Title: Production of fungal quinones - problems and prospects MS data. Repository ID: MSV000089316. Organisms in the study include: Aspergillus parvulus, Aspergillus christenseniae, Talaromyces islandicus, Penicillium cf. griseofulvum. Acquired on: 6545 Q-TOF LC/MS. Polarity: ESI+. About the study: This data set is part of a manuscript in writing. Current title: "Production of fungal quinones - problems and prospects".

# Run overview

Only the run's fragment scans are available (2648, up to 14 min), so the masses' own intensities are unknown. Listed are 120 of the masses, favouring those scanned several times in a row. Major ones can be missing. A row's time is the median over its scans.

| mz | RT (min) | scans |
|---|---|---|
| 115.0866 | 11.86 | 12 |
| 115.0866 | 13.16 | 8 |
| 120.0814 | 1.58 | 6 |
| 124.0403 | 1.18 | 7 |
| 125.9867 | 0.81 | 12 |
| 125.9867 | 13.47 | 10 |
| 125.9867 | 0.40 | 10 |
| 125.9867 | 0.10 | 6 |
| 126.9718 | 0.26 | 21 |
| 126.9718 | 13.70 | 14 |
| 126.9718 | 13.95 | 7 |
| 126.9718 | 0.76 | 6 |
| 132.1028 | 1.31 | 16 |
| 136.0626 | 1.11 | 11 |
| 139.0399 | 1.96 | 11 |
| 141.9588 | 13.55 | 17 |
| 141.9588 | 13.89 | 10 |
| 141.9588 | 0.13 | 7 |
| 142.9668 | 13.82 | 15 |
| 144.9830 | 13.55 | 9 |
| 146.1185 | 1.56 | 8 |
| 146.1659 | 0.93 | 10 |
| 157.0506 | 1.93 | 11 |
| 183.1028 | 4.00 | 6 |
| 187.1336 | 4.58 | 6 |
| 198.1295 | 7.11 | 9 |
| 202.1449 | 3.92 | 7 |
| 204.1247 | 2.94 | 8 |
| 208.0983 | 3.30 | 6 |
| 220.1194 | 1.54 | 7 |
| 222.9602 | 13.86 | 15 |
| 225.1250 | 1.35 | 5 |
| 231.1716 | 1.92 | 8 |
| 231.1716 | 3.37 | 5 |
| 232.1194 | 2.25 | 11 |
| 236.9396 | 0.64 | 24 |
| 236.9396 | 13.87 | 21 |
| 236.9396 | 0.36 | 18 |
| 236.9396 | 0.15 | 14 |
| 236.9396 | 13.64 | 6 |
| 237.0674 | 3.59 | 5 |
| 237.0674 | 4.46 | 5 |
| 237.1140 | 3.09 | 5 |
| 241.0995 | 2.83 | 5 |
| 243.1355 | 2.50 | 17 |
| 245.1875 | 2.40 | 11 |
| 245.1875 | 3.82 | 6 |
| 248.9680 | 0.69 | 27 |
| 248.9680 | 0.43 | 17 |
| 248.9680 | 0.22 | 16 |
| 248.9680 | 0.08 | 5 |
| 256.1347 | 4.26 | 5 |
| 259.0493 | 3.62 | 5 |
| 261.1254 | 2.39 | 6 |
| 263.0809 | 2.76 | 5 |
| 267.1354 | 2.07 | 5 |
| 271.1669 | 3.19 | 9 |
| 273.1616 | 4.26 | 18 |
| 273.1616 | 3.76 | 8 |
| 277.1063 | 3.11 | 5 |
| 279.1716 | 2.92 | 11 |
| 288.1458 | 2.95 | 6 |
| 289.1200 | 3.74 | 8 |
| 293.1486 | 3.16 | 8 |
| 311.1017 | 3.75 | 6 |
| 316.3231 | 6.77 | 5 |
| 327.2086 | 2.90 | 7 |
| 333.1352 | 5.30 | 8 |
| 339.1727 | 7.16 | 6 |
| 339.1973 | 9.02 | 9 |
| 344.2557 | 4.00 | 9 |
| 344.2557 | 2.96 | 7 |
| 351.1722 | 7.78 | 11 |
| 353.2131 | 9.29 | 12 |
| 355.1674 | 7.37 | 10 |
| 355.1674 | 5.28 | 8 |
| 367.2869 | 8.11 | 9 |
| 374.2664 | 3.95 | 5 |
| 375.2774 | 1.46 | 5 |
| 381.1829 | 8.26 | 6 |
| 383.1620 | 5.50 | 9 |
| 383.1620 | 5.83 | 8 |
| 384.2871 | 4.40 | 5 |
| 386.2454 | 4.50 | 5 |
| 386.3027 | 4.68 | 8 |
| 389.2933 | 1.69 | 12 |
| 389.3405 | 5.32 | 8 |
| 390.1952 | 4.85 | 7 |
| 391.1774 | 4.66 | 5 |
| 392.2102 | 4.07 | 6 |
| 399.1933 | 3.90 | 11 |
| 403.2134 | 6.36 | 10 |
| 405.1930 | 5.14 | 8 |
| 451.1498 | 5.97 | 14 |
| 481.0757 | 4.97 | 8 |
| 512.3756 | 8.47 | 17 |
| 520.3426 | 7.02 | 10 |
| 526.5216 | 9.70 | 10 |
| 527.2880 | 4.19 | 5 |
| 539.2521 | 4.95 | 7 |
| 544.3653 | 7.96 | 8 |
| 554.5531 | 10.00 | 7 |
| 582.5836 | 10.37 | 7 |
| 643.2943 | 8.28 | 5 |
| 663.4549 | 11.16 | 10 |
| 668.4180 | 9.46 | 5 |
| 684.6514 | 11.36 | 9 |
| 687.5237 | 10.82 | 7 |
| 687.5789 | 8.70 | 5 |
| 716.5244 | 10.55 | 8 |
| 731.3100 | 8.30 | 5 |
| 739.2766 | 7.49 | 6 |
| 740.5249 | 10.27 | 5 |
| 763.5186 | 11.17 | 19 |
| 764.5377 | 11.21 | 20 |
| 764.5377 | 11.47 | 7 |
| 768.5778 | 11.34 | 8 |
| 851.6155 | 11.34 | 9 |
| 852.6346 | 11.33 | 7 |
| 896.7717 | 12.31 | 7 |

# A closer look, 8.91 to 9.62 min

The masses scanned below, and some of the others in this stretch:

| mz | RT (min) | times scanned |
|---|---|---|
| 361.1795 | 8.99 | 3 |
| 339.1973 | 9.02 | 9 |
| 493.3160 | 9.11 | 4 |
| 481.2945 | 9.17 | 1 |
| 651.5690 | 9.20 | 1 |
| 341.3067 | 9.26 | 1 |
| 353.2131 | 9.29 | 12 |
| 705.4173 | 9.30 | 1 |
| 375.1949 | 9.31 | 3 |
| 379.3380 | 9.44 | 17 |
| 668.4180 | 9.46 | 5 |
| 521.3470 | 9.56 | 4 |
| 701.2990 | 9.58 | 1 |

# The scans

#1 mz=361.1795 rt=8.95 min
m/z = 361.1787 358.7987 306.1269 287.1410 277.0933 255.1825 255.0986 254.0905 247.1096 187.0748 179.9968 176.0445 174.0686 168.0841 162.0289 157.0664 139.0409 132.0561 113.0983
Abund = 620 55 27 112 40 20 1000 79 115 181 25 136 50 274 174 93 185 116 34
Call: Ion formula C22H26NaO3+; adduct and structure open. This ion alone may not settle the call.
Fragment ions:
m/z 361.1787 C22H26NaO3+ precursor
m/z 255.0986 C14H16NaO3+ (C8H10 lost)
m/z 187.0748 C12H11O2+ (C10H15NaO lost)
m/z 176.0445 C8H9NaO3+•
m/z 162.0289 C7H7NaO3+•
m/z 132.0561 C9H8O+•

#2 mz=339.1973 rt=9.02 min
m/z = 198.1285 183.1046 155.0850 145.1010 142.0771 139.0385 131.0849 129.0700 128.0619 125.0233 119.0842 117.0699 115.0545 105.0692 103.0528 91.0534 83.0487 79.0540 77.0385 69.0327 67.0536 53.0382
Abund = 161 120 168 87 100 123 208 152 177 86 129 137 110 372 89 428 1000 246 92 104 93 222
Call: Ion formula C22H27O3+; adduct and structure open.
Fragment ions:
m/z 155.0850 C12H11+ (C10H16O3 lost)
m/z 145.1010 C11H13+ (C11H14O3 lost)
m/z 139.0385 C7H7O3+
m/z 131.0849 C10H11+
m/z 129.0700 C10H9+
m/z 128.0619 C10H8+•
m/z 125.0233 C6H5O3+
m/z 119.0842 C9H11+
m/z 117.0699 C9H9+
m/z 115.0545 C9H7+
m/z 105.0692 C8H9+
m/z 103.0528 C8H7+
m/z 91.0534 C7H7+
m/z 83.0487 C5H7O+
m/z 79.0540 C6H7+
m/z 77.0385 C6H5+
m/z 69.0327 C4H5O+
m/z 67.0536 C5H7+
m/z 53.0382 C4H5+

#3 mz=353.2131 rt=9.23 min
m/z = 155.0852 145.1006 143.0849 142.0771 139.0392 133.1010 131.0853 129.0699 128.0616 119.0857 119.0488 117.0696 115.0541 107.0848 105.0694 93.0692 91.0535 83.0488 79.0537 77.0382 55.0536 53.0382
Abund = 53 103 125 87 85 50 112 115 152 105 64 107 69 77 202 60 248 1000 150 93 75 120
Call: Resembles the [M+H]+ spectrum of Drospirenone (CC12CCC(=O)C=C1C1CC1C1C2CCC2(C)C1C1CC1C21CCC(=O)O1, m/z 367.2268); the precursor differs by -CH2. Formula C23H28O3, [M+H]+. The link is tentative.
Fragment ions:
m/z 155.0852 C12H11+ (C11H18O3 lost)
m/z 145.1006 C11H13+
m/z 143.0849 C11H11+
m/z 133.1010 C10H13+
m/z 131.0853 C10H11+
m/z 129.0699 C10H9+
m/z 128.0616 C10H8+•
m/z 119.0857 C9H11+
m/z 117.0696 C9H9+
m/z 115.0541 C9H7+
m/z 107.0848 C8H11+
m/z 105.0694 C8H9+
m/z 93.0692 C7H9+
m/z 91.0535 C7H7+
m/z 83.0488 C5H7O+
m/z 79.0537 C6H7+
m/z 77.0382 C6H5+
m/z 55.0536 C4H7+
m/z 53.0382 C4H5+

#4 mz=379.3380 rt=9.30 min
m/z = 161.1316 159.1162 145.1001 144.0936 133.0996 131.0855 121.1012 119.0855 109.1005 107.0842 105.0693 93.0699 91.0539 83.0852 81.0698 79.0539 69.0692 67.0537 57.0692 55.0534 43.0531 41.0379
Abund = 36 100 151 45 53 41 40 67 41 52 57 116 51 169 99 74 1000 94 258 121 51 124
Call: Ion formula C28H43+; adduct and structure open. Class: Steroids and steroid derivatives. A better scan would help confirm this.
Possible structures (probability):
0.23 Ergosterol, CC(C)C(C)C=CC(C)C1CCC2C3=CC=C4CC(O)CCC4(C)C3CCC21C as [M+H-H2O]+
0.07 CC(C)C(C)C=CC(C)C1CCC2C3C(O)C=C4CC(O)CCC4(C)C3CCC12C as [M+H-2H2O]+
0.04 CC1=C(C=CC2=CCCC3(C)C2CCC3C(C)C=CC(C)C(C)C)CC(O)CC1 as [M+H-H2O]+
0.03 ergosta-7,22-diene-3beta,6beta-diol, CC(C)C(C)C=CC(C)C1CCC2C3=CC(O)C4CC(O)CCC4(C)C3CCC21C as [M+H-2H2O]+
0.63 other
Fragment ions:
m/z 159.1162 C12H15+
m/z 145.1001 C11H13+
m/z 131.0855 C10H11+
m/z 119.0855 C9H11+
m/z 109.1005 C8H13+
m/z 107.0842 C8H11+
m/z 105.0693 C8H9+
m/z 93.0699 C7H9+
m/z 91.0539 C7H7+
m/z 83.0852 C6H11+
m/z 81.0698 C6H9+
m/z 79.0539 C6H7+
m/z 69.0692 C5H9+
m/z 67.0537 C5H7+
m/z 57.0692 C4H9+
m/z 55.0534 C4H7+
m/z 43.0531 C3H7+
m/z 41.0379 C3H5+

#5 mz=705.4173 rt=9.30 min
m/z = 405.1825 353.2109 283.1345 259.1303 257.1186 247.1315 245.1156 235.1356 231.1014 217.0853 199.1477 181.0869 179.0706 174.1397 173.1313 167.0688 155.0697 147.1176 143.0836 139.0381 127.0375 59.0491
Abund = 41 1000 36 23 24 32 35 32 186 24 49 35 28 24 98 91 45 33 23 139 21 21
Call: Comes out with scan 3, and the two masses fit one molecule, C23H28O3, as [M+H]+ there and [2M+H]+ here. The ion is then C46H57O6+.
Fragment ions:
m/z 405.1825 C29H25O2+
m/z 353.2109 C23H29O3+
m/z 231.1014 C14H15O3+
m/z 199.1477 C15H19+
m/z 173.1313 C13H17+
m/z 167.0688 C9H11O3+
m/z 155.0697 C8H11O3+
m/z 139.0381 C7H7O3+

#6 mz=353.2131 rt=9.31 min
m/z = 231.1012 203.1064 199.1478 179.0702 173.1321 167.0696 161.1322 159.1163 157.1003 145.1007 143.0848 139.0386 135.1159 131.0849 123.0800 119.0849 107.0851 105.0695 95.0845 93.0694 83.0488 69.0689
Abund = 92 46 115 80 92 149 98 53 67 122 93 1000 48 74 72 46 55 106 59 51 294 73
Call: Likely formula C23H28O3 ([M+H]+, ion C23H29O3+).
Possible structures for C23H28O3 [M+H]+ (probability):
0.22 Citreoviripyrone A, COc1cc(=O)oc(C=CC=CC2C(C)C3(C)C=C(C)C=C(C)C23)c1C
0.13 Citreomontanin, CC=C(C)C=C(C)C=C(C)C=CC=CC=Cc1oc(=O)cc(OC)c1C
0.06 CCC=C(C)C=C(C)C=CC=CC=CC=Cc1oc(=O)cc(OC)c1C
0.59 other
Fragment ions:
m/z 231.1012 C14H15O3+ (C9H14 lost)
m/z 203.1064 C13H15O2+ (C10H14O lost)
m/z 199.1478 C15H19+ (C8H10O3 lost)
m/z 179.0702 C10H11O3+ (C13H18 lost)
m/z 173.1321 C13H17+ (C10H12O3 lost)
m/z 167.0696 C9H11O3+ (C14H18 lost)
m/z 161.1322 C12H17+ (C11H12O3 lost)
m/z 159.1163 C12H15+ (C11H14O3 lost)
m/z 157.1003 C12H13+ (C11H16O3 lost)
m/z 145.1007 C11H13+
m/z 143.0848 C11H11+
m/z 139.0386 C7H7O3+
m/z 135.1159 C10H15+
m/z 131.0849 C10H11+
m/z 123.0800 C8H11O+
m/z 119.0849 C9H11+
m/z 107.0851 C8H11+
m/z 105.0695 C8H9+
m/z 95.0845 C7H11+
m/z 93.0694 C7H9+
m/z 83.0488 C5H7O+
m/z 69.0689 C5H9+

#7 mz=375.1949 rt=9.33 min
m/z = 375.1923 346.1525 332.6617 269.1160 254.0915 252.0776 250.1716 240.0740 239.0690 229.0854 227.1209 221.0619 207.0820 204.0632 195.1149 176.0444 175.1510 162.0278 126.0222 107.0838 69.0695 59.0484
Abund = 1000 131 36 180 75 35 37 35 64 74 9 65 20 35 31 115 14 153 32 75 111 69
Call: Comes out with scan 3, and the two masses fit one molecule, C23H28O3, as [M+H]+ there and [M+Na]+ here. So this ion is probably C23H28NaO3+.
Fragment ions:
m/z 375.1923 C23H28NaO3+ precursor
m/z 346.1525 C21H23NaO3+•
m/z 269.1160 C17H17O3+ (C6H11Na lost)
m/z 250.1716 C19H22+•
m/z 240.0740 C13H13NaO3+•
m/z 239.0690 C15H11O3+ (C8H17Na lost)
m/z 229.0854 C14H13O3+ (C9H15Na lost)
m/z 176.0444 C8H9NaO3+•
m/z 162.0278 C7H7NaO3+•
m/z 69.0695 C5H9+
m/z 59.0484 C3H7O+

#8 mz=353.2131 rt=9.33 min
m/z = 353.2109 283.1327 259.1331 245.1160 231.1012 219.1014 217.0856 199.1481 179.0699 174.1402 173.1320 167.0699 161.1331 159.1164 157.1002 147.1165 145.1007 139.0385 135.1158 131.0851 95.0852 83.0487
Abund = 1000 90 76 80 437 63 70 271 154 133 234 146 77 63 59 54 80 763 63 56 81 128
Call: Likely formula C23H28O3 ([M+H]+, ion C23H29O3+).
Possible structures for C23H28O3 [M+H]+ (probability):
0.26 Citreomontanin, CC=C(C)C=C(C)C=C(C)C=CC=CC=Cc1oc(=O)cc(OC)c1C
0.19 Citreoviripyrone A, COc1cc(=O)oc(C=CC=CC2C(C)C3(C)C=C(C)C=C(C)C23)c1C
0.04 CCC=C(C)C=C(C)C=CC=CC=CC=Cc1oc(=O)cc(OC)c1C
0.51 other
Fragment ions:
m/z 353.2109 C23H29O3+ precursor
m/z 283.1327 C18H19O3+ (C5H10 lost)
m/z 259.1331 C16H19O3+ (C7H10 lost)
m/z 245.1160 C15H17O3+ (C8H12 lost)
m/z 231.1012 C14H15O3+ (C9H14 lost)
m/z 219.1014 C13H15O3+ (C10H14 lost)
m/z 217.0856 C13H13O3+ (C10H16 lost)
m/z 199.1481 C15H19+ (C8H10O3 lost)
m/z 179.0699 C10H11O3+ (C13H18 lost)
m/z 174.1402 C13H18+•
m/z 173.1320 C13H17+ (C10H12O3 lost)
m/z 167.0699 C9H11O3+ (C14H18 lost)
m/z 161.1331 C12H17+ (C11H12O3 lost)
m/z 159.1164 C12H15+ (C11H14O3 lost)
m/z 157.1002 C12H13+ (C11H16O3 lost)
m/z 147.1165 C11H15+
m/z 145.1007 C11H13+
m/z 139.0385 C7H7O3+
m/z 135.1158 C10H15+
m/z 131.0851 C10H11+
m/z 95.0852 C7H11+
m/z 83.0487 C5H7O+

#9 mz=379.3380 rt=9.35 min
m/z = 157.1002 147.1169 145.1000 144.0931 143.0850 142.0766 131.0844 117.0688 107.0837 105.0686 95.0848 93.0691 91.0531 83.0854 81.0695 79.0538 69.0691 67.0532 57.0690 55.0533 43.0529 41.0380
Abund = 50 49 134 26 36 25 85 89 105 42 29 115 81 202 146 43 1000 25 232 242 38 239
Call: Ion formula C28H43+; adduct and structure open. Class: Steroids and steroid derivatives. A better scan would help confirm this.
Possible structures (probability):
0.23 Ergosterol, CC(C)C(C)C=CC(C)C1CCC2C3=CC=C4CC(O)CCC4(C)C3CCC21C as [M+H-H2O]+
0.07 CC(C)C(C)C=CC(C)C1CCC2C3C(O)C=C4CC(O)CCC4(C)C3CCC12C as [M+H-2H2O]+
0.04 CC1=C(C=CC2=CCCC3(C)C2CCC3C(C)C=CC(C)C(C)C)CC(O)CC1 as [M+H-H2O]+
0.03 ergosta-7,22-diene-3beta,6beta-diol, CC(C)C(C)C=CC(C)C1CCC2C3=CC(O)C4CC(O)CCC4(C)C3CCC21C as [M+H-2H2O]+
0.63 other
Fragment ions:
m/z 157.1002 C12H13+
m/z 147.1169 C11H15+
m/z 145.1000 C11H13+
m/z 131.0844 C10H11+
m/z 117.0688 C9H9+
m/z 105.0686 C8H9+
m/z 93.0691 C7H9+
m/z 91.0531 C7H7+
m/z 83.0854 C6H11+
m/z 81.0695 C6H9+
m/z 79.0538 C6H7+
m/z 69.0691 C5H9+
m/z 57.0690 C4H9+
m/z 55.0533 C4H7+
m/z 41.0380 C3H5+

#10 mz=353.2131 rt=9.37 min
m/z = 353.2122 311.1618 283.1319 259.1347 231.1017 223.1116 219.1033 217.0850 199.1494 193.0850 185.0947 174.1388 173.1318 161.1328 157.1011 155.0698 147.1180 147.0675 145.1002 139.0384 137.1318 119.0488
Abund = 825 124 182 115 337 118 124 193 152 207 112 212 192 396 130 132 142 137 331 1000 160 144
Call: Likely formula C23H28O3 ([M+H]+, ion C23H29O3+).
Possible structures for C23H28O3 [M+H]+ (probability):
0.26 Citreomontanin, CC=C(C)C=C(C)C=C(C)C=CC=CC=Cc1oc(=O)cc(OC)c1C
0.19 Citreoviripyrone A, COc1cc(=O)oc(C=CC=CC2C(C)C3(C)C=C(C)C=C(C)C23)c1C
0.04 CCC=C(C)C=C(C)C=CC=CC=CC=Cc1oc(=O)cc(OC)c1C
0.51 other
Fragment ions:
m/z 353.2122 C23H29O3+ precursor
m/z 311.1618 C20H23O3+ (C3H6 lost)
m/z 283.1319 C18H19O3+ (C5H10 lost)
m/z 231.1017 C14H15O3+ (C9H14 lost)
m/z 223.1116 C16H15O+ (C7H14O2 lost)
m/z 217.0850 C13H13O3+ (C10H16 lost)
m/z 193.0850 C11H13O3+ (C12H16 lost)
m/z 185.0947 C13H13O+ (C10H16O2 lost)
m/z 174.1388 C13H18+•
m/z 173.1318 C13H17+ (C10H12O3 lost)
m/z 161.1328 C12H17+ (C11H12O3 lost)
m/z 157.1011 C12H13+ (C11H16O3 lost)
m/z 155.0698 C8H11O3+ (C15H18 lost)
m/z 145.1002 C11H13+
m/z 139.0384 C7H7O3+
m/z 137.1318 C10H17+
m/z 119.0488 C8H7O+

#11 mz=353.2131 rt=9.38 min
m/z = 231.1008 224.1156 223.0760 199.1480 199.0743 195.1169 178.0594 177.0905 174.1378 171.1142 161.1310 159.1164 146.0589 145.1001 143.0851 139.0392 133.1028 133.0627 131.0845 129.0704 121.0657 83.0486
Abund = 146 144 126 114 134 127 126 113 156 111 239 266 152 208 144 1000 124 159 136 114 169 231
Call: Tentative composition C23H29O3+.
Possible structures for C23H28O3 [M+H]+ (probability):
0.21 Citreomontanin, CC=C(C)C=C(C)C=C(C)C=CC=CC=Cc1oc(=O)cc(OC)c1C
0.06 Citreoviripyrone A, COc1cc(=O)oc(C=CC=CC2C(C)C3(C)C=C(C)C=C(C)C23)c1C
0.73 other
Fragment ions:
m/z 231.1008 C14H15O3+ (C9H14 lost)
m/z 223.0760 C15H11O2+ (C8H18O lost)
m/z 199.1480 C15H19+ (C8H10O3 lost)
m/z 199.0743 C13H11O2+ (C10H18O lost)
m/z 195.1169 C15H15+ (C8H14O3 lost)
m/z 177.0905 C11H13O2+ (C12H16O lost)
m/z 161.1310 C12H17+ (C11H12O3 lost)
m/z 159.1164 C12H15+ (C11H14O3 lost)
m/z 145.1001 C11H13+
m/z 143.0851 C11H11+
m/z 139.0392 C7H7O3+
m/z 131.0845 C10H11+
m/z 129.0704 C10H9+
m/z 83.0486 C5H7O+

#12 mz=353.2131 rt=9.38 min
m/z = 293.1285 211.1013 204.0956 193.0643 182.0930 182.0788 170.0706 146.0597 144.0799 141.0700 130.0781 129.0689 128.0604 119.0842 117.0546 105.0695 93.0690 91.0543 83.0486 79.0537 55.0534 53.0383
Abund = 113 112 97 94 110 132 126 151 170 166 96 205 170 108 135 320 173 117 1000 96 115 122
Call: Likely formula C23H28O3 ([M+H]+, ion C23H29O3+).
Possible structures for C23H28O3 [M+H]+ (probability):
0.08 Citreomontanin, CC=C(C)C=C(C)C=C(C)C=CC=CC=Cc1oc(=O)cc(OC)c1C
0.07 Citreoviripyrone A, COc1cc(=O)oc(C=CC=CC2C(C)C3(C)C=C(C)C=C(C)C23)c1C
0.05 COc1oc(CCC(C)=CC(C)=Cc2ccc(C)cc2)c(C)c(=O)c1C
0.04 C=CCc1c(OC)cc(C)c(C=CC(C)=CC=CC(C)=CC(=O)O)c1C
0.76 other
Fragment ions:
m/z 193.0643 C14H9O+ (C9H20O2 lost)
m/z 182.0930 C10H14O3+•
m/z 141.0700 C11H9+
m/z 129.0689 C10H9+
m/z 119.0842 C9H11+
m/z 117.0546 C5H9O3+
m/z 105.0695 C8H9+
m/z 93.0690 C7H9+
m/z 91.0543 C7H7+
m/z 83.0486 C5H7O+
m/z 79.0537 C6H7+
m/z 55.0534 C4H7+
m/z 53.0383 C4H5+

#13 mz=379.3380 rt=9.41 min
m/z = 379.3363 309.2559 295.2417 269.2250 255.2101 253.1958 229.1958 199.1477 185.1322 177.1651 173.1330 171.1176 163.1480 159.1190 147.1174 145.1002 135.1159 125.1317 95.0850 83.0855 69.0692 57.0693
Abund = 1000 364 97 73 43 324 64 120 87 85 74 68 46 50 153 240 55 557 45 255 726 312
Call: [M+H-H2O]+ of C28H44O, probably Ergosterol, CC(C)C(C)C=CC(C)C1CCC2C3=CC=C4CC(O)CCC4(C)C3CCC21C. Class: Steroids and steroid derivatives.
Possible structures for C28H44O [M+H-H2O]+ (probability):
0.70 Ergosterol, CC(C)C(C)C=CC(C)C1CCC2C3=CC=C4CC(O)CCC4(C)C3CCC21C
0.30 other
Fragment ions:
m/z 379.3363 C28H43+ precursor
m/z 309.2559 C23H33+ (C5H10 lost)
m/z 295.2417 C22H31+ (C6H12 lost)
m/z 269.2250 C20H29+ (C8H14 lost)
m/z 255.2101 C19H27+ (C9H16 lost)
m/z 253.1958 C19H25+ (C9H18 lost)
m/z 229.1958 C17H25+ (C11H18 lost)
m/z 199.1477 C15H19+ (C13H24 lost)
m/z 185.1322 C14H17+ (C14H26 lost)
m/z 173.1330 C13H17+
m/z 163.1480 C12H19+
m/z 147.1174 C11H15+
m/z 145.1002 C11H13+
m/z 135.1159 C10H15+
m/z 125.1317 C9H17+ (piece *C(C)C=CC(C)C(C)C)
m/z 95.0850 C7H11+
m/z 83.0855 C6H11+
m/z 69.0692 C5H9+
m/z 57.0693 C4H9+

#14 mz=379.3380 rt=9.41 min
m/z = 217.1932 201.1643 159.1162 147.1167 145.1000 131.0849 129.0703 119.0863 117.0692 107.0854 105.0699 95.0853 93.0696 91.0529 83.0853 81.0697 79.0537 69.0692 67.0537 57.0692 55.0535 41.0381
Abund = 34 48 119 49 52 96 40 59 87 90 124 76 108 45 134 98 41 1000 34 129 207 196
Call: Ion formula C28H43+; adduct and structure open. Class: Steroids and steroid derivatives. A better scan would help confirm this.
Possible structures (probability):
0.23 Ergosterol, CC(C)C(C)C=CC(C)C1CCC2C3=CC=C4CC(O)CCC4(C)C3CCC21C as [M+H-H2O]+
0.07 CC(C)C(C)C=CC(C)C1CCC2C3C(O)C=C4CC(O)CCC4(C)C3CCC12C as [M+H-2H2O]+
0.04 CC1=C(C=CC2=CCCC3(C)C2CCC3C(C)C=CC(C)C(C)C)CC(O)CC1 as [M+H-H2O]+
0.03 ergosta-7,22-diene-3beta,6beta-diol, CC(C)C(C)C=CC(C)C1CCC2C3=CC(O)C4CC(O)CCC4(C)C3CCC21C as [M+H-2H2O]+
0.63 other
Fragment ions:
m/z 201.1643 C15H21+ (C13H22 lost)
m/z 159.1162 C12H15+
m/z 147.1167 C11H15+
m/z 145.1000 C11H13+
m/z 131.0849 C10H11+
m/z 129.0703 C10H9+
m/z 117.0692 C9H9+
m/z 107.0854 C8H11+
m/z 105.0699 C8H9+
m/z 95.0853 C7H11+
m/z 93.0696 C7H9+
m/z 91.0529 C7H7+
m/z 83.0853 C6H11+
m/z 81.0697 C6H9+
m/z 79.0537 C6H7+
m/z 69.0692 C5H9+
m/z 57.0692 C4H9+
m/z 55.0535 C4H7+
m/z 41.0381 C3H5+

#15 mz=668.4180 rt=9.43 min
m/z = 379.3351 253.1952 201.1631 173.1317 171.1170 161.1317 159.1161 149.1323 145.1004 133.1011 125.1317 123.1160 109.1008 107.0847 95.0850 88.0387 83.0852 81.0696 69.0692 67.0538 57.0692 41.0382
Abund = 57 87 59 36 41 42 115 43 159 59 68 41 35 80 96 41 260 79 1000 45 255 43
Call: Low-mass fragments fit 159.1161 C12H15+, 145.1004 C11H13+, 133.1011 C10H13+, 125.1317 C9H17+, 107.0847 C8H11+, 95.0850 C7H11+, 83.0852 C6H11+, 81.0696 C6H9+, 69.0692 C5H9+, 57.0692 C4H9+. Tentative formulas, best first: C32H63NO11P+ 0.27. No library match.

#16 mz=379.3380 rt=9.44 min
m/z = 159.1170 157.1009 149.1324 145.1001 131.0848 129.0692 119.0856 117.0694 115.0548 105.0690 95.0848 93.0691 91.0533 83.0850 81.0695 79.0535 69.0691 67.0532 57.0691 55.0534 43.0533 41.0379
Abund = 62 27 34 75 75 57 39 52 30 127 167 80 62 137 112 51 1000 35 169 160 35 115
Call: Ion formula C28H43+; adduct and structure open. Class: Steroids and steroid derivatives. A better scan would help confirm this.
Possible structures (probability):
0.23 Ergosterol, CC(C)C(C)C=CC(C)C1CCC2C3=CC=C4CC(O)CCC4(C)C3CCC21C as [M+H-H2O]+
0.07 CC(C)C(C)C=CC(C)C1CCC2C3C(O)C=C4CC(O)CCC4(C)C3CCC12C as [M+H-2H2O]+
0.04 CC1=C(C=CC2=CCCC3(C)C2CCC3C(C)C=CC(C)C(C)C)CC(O)CC1 as [M+H-H2O]+
0.03 ergosta-7,22-diene-3beta,6beta-diol, CC(C)C(C)C=CC(C)C1CCC2C3=CC(O)C4CC(O)CCC4(C)C3CCC21C as [M+H-2H2O]+
0.63 other
Fragment ions:
m/z 159.1170 C12H15+
m/z 145.1001 C11H13+
m/z 131.0848 C10H11+
m/z 129.0692 C10H9+
m/z 117.0694 C9H9+
m/z 105.0690 C8H9+
m/z 95.0848 C7H11+
m/z 93.0691 C7H9+
m/z 91.0533 C7H7+
m/z 83.0850 C6H11+
m/z 81.0695 C6H9+
m/z 79.0535 C6H7+
m/z 69.0691 C5H9+
m/z 57.0691 C4H9+
m/z 55.0534 C4H7+
m/z 41.0379 C3H5+

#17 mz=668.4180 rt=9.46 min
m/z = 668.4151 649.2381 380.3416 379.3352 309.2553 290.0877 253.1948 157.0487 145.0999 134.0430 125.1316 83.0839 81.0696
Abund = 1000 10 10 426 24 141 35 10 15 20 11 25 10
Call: Tentative formulas, best first: C39H58NO8+ 0.10. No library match.

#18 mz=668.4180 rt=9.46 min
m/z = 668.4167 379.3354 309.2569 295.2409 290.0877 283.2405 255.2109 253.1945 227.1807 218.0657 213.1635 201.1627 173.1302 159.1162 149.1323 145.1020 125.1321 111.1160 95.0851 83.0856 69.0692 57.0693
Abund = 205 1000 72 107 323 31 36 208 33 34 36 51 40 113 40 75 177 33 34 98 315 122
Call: Low-mass fragments fit 159.1162 C12H15+, 125.1321 C9H17+, 83.0856 C6H11+, 69.0692 C5H9+, 57.0693 C4H9+. Tentative formulas, best first: C32H63NO11P+ 0.23; C39H58NO8+ 0.10; C37H59NNaO8+ 0.08. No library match.

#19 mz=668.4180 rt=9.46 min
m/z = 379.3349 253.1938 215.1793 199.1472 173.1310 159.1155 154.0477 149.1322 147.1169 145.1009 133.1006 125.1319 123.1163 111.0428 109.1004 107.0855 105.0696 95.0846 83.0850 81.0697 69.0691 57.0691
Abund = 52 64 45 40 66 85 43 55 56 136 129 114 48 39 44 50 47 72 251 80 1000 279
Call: Low-mass fragments fit 149.1322 C11H17+, 147.1169 C11H15+, 145.1009 C11H13+, 133.1006 C10H13+, 125.1319 C9H17+, 95.0846 C7H11+, 83.0850 C6H11+, 81.0697 C6H9+, 69.0691 C5H9+, 57.0691 C4H9+. Tentative formulas, best first: C32H63NO11P+ 0.29. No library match.

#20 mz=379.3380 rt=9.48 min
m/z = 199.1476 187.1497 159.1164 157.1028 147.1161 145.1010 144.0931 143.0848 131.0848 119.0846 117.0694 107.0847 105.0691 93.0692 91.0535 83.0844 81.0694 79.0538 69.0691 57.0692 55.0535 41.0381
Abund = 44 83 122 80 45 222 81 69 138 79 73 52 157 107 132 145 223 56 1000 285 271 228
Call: Ion formula C28H43+; adduct and structure open. Class: Steroids and steroid derivatives. A better scan would help confirm this.
Possible structures (probability):
0.23 Ergosterol, CC(C)C(C)C=CC(C)C1CCC2C3=CC=C4CC(O)CCC4(C)C3CCC21C as [M+H-H2O]+
0.07 CC(C)C(C)C=CC(C)C1CCC2C3C(O)C=C4CC(O)CCC4(C)C3CCC12C as [M+H-2H2O]+
0.04 CC1=C(C=CC2=CCCC3(C)C2CCC3C(C)C=CC(C)C(C)C)CC(O)CC1 as [M+H-H2O]+
0.03 ergosta-7,22-diene-3beta,6beta-diol, CC(C)C(C)C=CC(C)C1CCC2C3=CC(O)C4CC(O)CCC4(C)C3CCC21C as [M+H-2H2O]+
0.63 other
Fragment ions:
m/z 199.1476 C15H19+ (C13H24 lost)
m/z 159.1164 C12H15+
m/z 147.1161 C11H15+
m/z 145.1010 C11H13+
m/z 143.0848 C11H11+
m/z 131.0848 C10H11+
m/z 119.0846 C9H11+
m/z 117.0694 C9H9+
m/z 107.0847 C8H11+
m/z 105.0691 C8H9+
m/z 93.0692 C7H9+
m/z 91.0535 C7H7+
m/z 83.0844 C6H11+
m/z 81.0694 C6H9+
m/z 79.0538 C6H7+
m/z 69.0691 C5H9+
m/z 57.0692 C4H9+
m/z 55.0535 C4H7+
m/z 41.0381 C3H5+

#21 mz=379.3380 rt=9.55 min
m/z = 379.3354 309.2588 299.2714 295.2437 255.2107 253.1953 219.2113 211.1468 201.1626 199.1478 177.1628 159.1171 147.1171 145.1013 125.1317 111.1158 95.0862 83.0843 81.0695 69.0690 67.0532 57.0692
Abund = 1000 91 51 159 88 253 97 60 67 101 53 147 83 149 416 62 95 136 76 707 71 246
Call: Tentatively Ergosterol, CC(C)C(C)C=CC(C)C1CCC2C3=CC=C4CC(O)CCC4(C)C3CCC21C (C28H44O, [M+H-H2O]+). Class: Steroids and steroid derivatives.
Possible structures for C28H44O [M+H-H2O]+ (probability):
0.69 Ergosterol, CC(C)C(C)C=CC(C)C1CCC2C3=CC=C4CC(O)CCC4(C)C3CCC21C
0.31 other
Fragment ions:
m/z 379.3354 C28H43+ precursor
m/z 309.2588 C23H33+ (C5H10 lost)
m/z 299.2714 C22H35+ (C6H8 lost)
m/z 255.2107 C19H27+ (C9H16 lost)
m/z 253.1953 C19H25+ (C9H18 lost)
m/z 219.2113 C16H27+ (C12H16 lost)
m/z 211.1468 C16H19+ (C12H24 lost)
m/z 201.1626 C15H21+ (C13H22 lost)
m/z 199.1478 C15H19+ (C13H24 lost)
m/z 177.1628 C13H21+
m/z 159.1171 C12H15+
m/z 147.1171 C11H15+
m/z 145.1013 C11H13+
m/z 125.1317 C9H17+
m/z 111.1158 C8H15+
m/z 95.0862 C7H11+
m/z 83.0843 C6H11+
m/z 81.0695 C6H9+
m/z 69.0690 C5H9+
m/z 67.0532 C5H7+
m/z 57.0692 C4H9+

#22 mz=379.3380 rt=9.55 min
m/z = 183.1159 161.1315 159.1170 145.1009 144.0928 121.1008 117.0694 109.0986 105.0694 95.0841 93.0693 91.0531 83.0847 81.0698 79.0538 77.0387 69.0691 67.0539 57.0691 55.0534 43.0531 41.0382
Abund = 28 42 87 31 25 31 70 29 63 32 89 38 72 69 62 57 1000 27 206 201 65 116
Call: Ion formula C28H43+; adduct and structure open. Class: Steroids and steroid derivatives. A better scan would help confirm this.
Possible structures (probability):
0.23 Ergosterol, CC(C)C(C)C=CC(C)C1CCC2C3=CC=C4CC(O)CCC4(C)C3CCC21C as [M+H-H2O]+
0.07 CC(C)C(C)C=CC(C)C1CCC2C3C(O)C=C4CC(O)CCC4(C)C3CCC12C as [M+H-2H2O]+
0.04 CC1=C(C=CC2=CCCC3(C)C2CCC3C(C)C=CC(C)C(C)C)CC(O)CC1 as [M+H-H2O]+
0.03 ergosta-7,22-diene-3beta,6beta-diol, CC(C)C(C)C=CC(C)C1CCC2C3=CC(O)C4CC(O)CCC4(C)C3CCC21C as [M+H-2H2O]+
0.63 other
Fragment ions:
m/z 161.1315 C12H17+
m/z 159.1170 C12H15+
m/z 117.0694 C9H9+
m/z 105.0694 C8H9+
m/z 93.0693 C7H9+
m/z 83.0847 C6H11+
m/z 81.0698 C6H9+
m/z 79.0538 C6H7+
m/z 77.0387 C6H5+
m/z 69.0691 C5H9+
m/z 57.0691 C4H9+
m/z 55.0534 C4H7+
m/z 43.0531 C3H7+
m/z 41.0382 C3H5+

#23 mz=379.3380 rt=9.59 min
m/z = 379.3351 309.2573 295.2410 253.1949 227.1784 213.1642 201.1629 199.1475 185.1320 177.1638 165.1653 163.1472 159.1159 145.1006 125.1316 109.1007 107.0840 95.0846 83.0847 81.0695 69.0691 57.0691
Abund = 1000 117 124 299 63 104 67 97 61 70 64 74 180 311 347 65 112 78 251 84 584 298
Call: Tentatively Ergosterol, CC(C)C(C)C=CC(C)C1CCC2C3=CC=C4CC(O)CCC4(C)C3CCC21C (C28H44O, [M+H-H2O]+). Class: Steroids and steroid derivatives.
Possible structures for C28H44O [M+H-H2O]+ (probability):
0.70 Ergosterol, CC(C)C(C)C=CC(C)C1CCC2C3=CC=C4CC(O)CCC4(C)C3CCC21C
0.30 other
Fragment ions:
m/z 379.3351 C28H43+ precursor
m/z 309.2573 C23H33+ (C5H10 lost)
m/z 295.2410 C22H31+ (C6H12 lost)
m/z 253.1949 C19H25+ (C9H18 lost)
m/z 227.1784 C17H23+ (C11H20 lost)
m/z 213.1642 C16H21+ (C12H22 lost)
m/z 201.1629 C15H21+ (C13H22 lost)
m/z 199.1475 C15H19+ (C13H24 lost)
m/z 185.1320 C14H17+ (C14H26 lost)
m/z 177.1638 C13H21+
m/z 163.1472 C12H19+
m/z 159.1159 C12H15+
m/z 145.1006 C11H13+
m/z 125.1316 C9H17+
m/z 109.1007 C8H13+
m/z 95.0846 C7H11+
m/z 83.0847 C6H11+
m/z 81.0695 C6H9+
m/z 69.0691 C5H9+
m/z 57.0691 C4H9+

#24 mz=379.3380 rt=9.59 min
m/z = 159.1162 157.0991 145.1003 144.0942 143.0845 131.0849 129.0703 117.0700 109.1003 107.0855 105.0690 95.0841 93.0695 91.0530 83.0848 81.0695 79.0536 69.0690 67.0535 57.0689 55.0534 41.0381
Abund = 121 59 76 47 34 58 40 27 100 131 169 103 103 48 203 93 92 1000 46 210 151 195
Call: Ion formula C28H43+; adduct and structure open. Class: Steroids and steroid derivatives. A better scan would help confirm this.
Possible structures (probability):
0.23 Ergosterol, CC(C)C(C)C=CC(C)C1CCC2C3=CC=C4CC(O)CCC4(C)C3CCC21C as [M+H-H2O]+
0.07 CC(C)C(C)C=CC(C)C1CCC2C3C(O)C=C4CC(O)CCC4(C)C3CCC12C as [M+H-2H2O]+
0.04 CC1=C(C=CC2=CCCC3(C)C2CCC3C(C)C=CC(C)C(C)C)CC(O)CC1 as [M+H-H2O]+
0.03 ergosta-7,22-diene-3beta,6beta-diol, CC(C)C(C)C=CC(C)C1CCC2C3=CC(O)C4CC(O)CCC4(C)C3CCC21C as [M+H-2H2O]+
0.63 other
Fragment ions:
m/z 159.1162 C12H15+
m/z 145.1003 C11H13+
m/z 131.0849 C10H11+
m/z 109.1003 C8H13+
m/z 107.0855 C8H11+
m/z 105.0690 C8H9+
m/z 93.0695 C7H9+
m/z 91.0530 C7H7+
m/z 83.0848 C6H11+
m/z 81.0695 C6H9+
m/z 79.0536 C6H7+
m/z 69.0690 C5H9+
m/z 67.0535 C5H7+
m/z 57.0689 C4H9+
m/z 55.0534 C4H7+
m/z 41.0381 C3H5+

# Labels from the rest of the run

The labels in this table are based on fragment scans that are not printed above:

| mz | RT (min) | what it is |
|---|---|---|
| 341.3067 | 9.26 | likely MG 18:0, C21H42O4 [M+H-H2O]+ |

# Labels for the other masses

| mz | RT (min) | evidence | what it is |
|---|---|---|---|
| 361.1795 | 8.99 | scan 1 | probably C22H26NaO3+ |
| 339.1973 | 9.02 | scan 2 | C22H27O3+ |
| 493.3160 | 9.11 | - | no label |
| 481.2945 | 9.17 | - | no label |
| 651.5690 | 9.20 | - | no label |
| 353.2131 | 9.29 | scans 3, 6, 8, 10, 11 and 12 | probably C23H28O3 [M+H]+ |
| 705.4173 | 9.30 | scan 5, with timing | probably [2M+H]+ of the molecule that gives 353.2131 (C23H28O3) |
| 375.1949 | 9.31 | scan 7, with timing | probably [M+Na]+ of the molecule that gives 353.2131 (C23H28O3) |
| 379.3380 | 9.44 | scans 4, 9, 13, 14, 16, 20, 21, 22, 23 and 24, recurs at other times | likely Ergosterol, C28H44O [M+H-H2O]+ (perhaps background, or a peak's tail) |
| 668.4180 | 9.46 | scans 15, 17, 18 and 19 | no label |
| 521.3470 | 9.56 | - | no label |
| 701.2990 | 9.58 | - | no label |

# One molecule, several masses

- At 9.29 min, 3 masses probably come from one molecule, C23H28O3: 353.2131 [M+H]+, 375.1949 [M+Na]+ and 705.4173 [2M+H]+.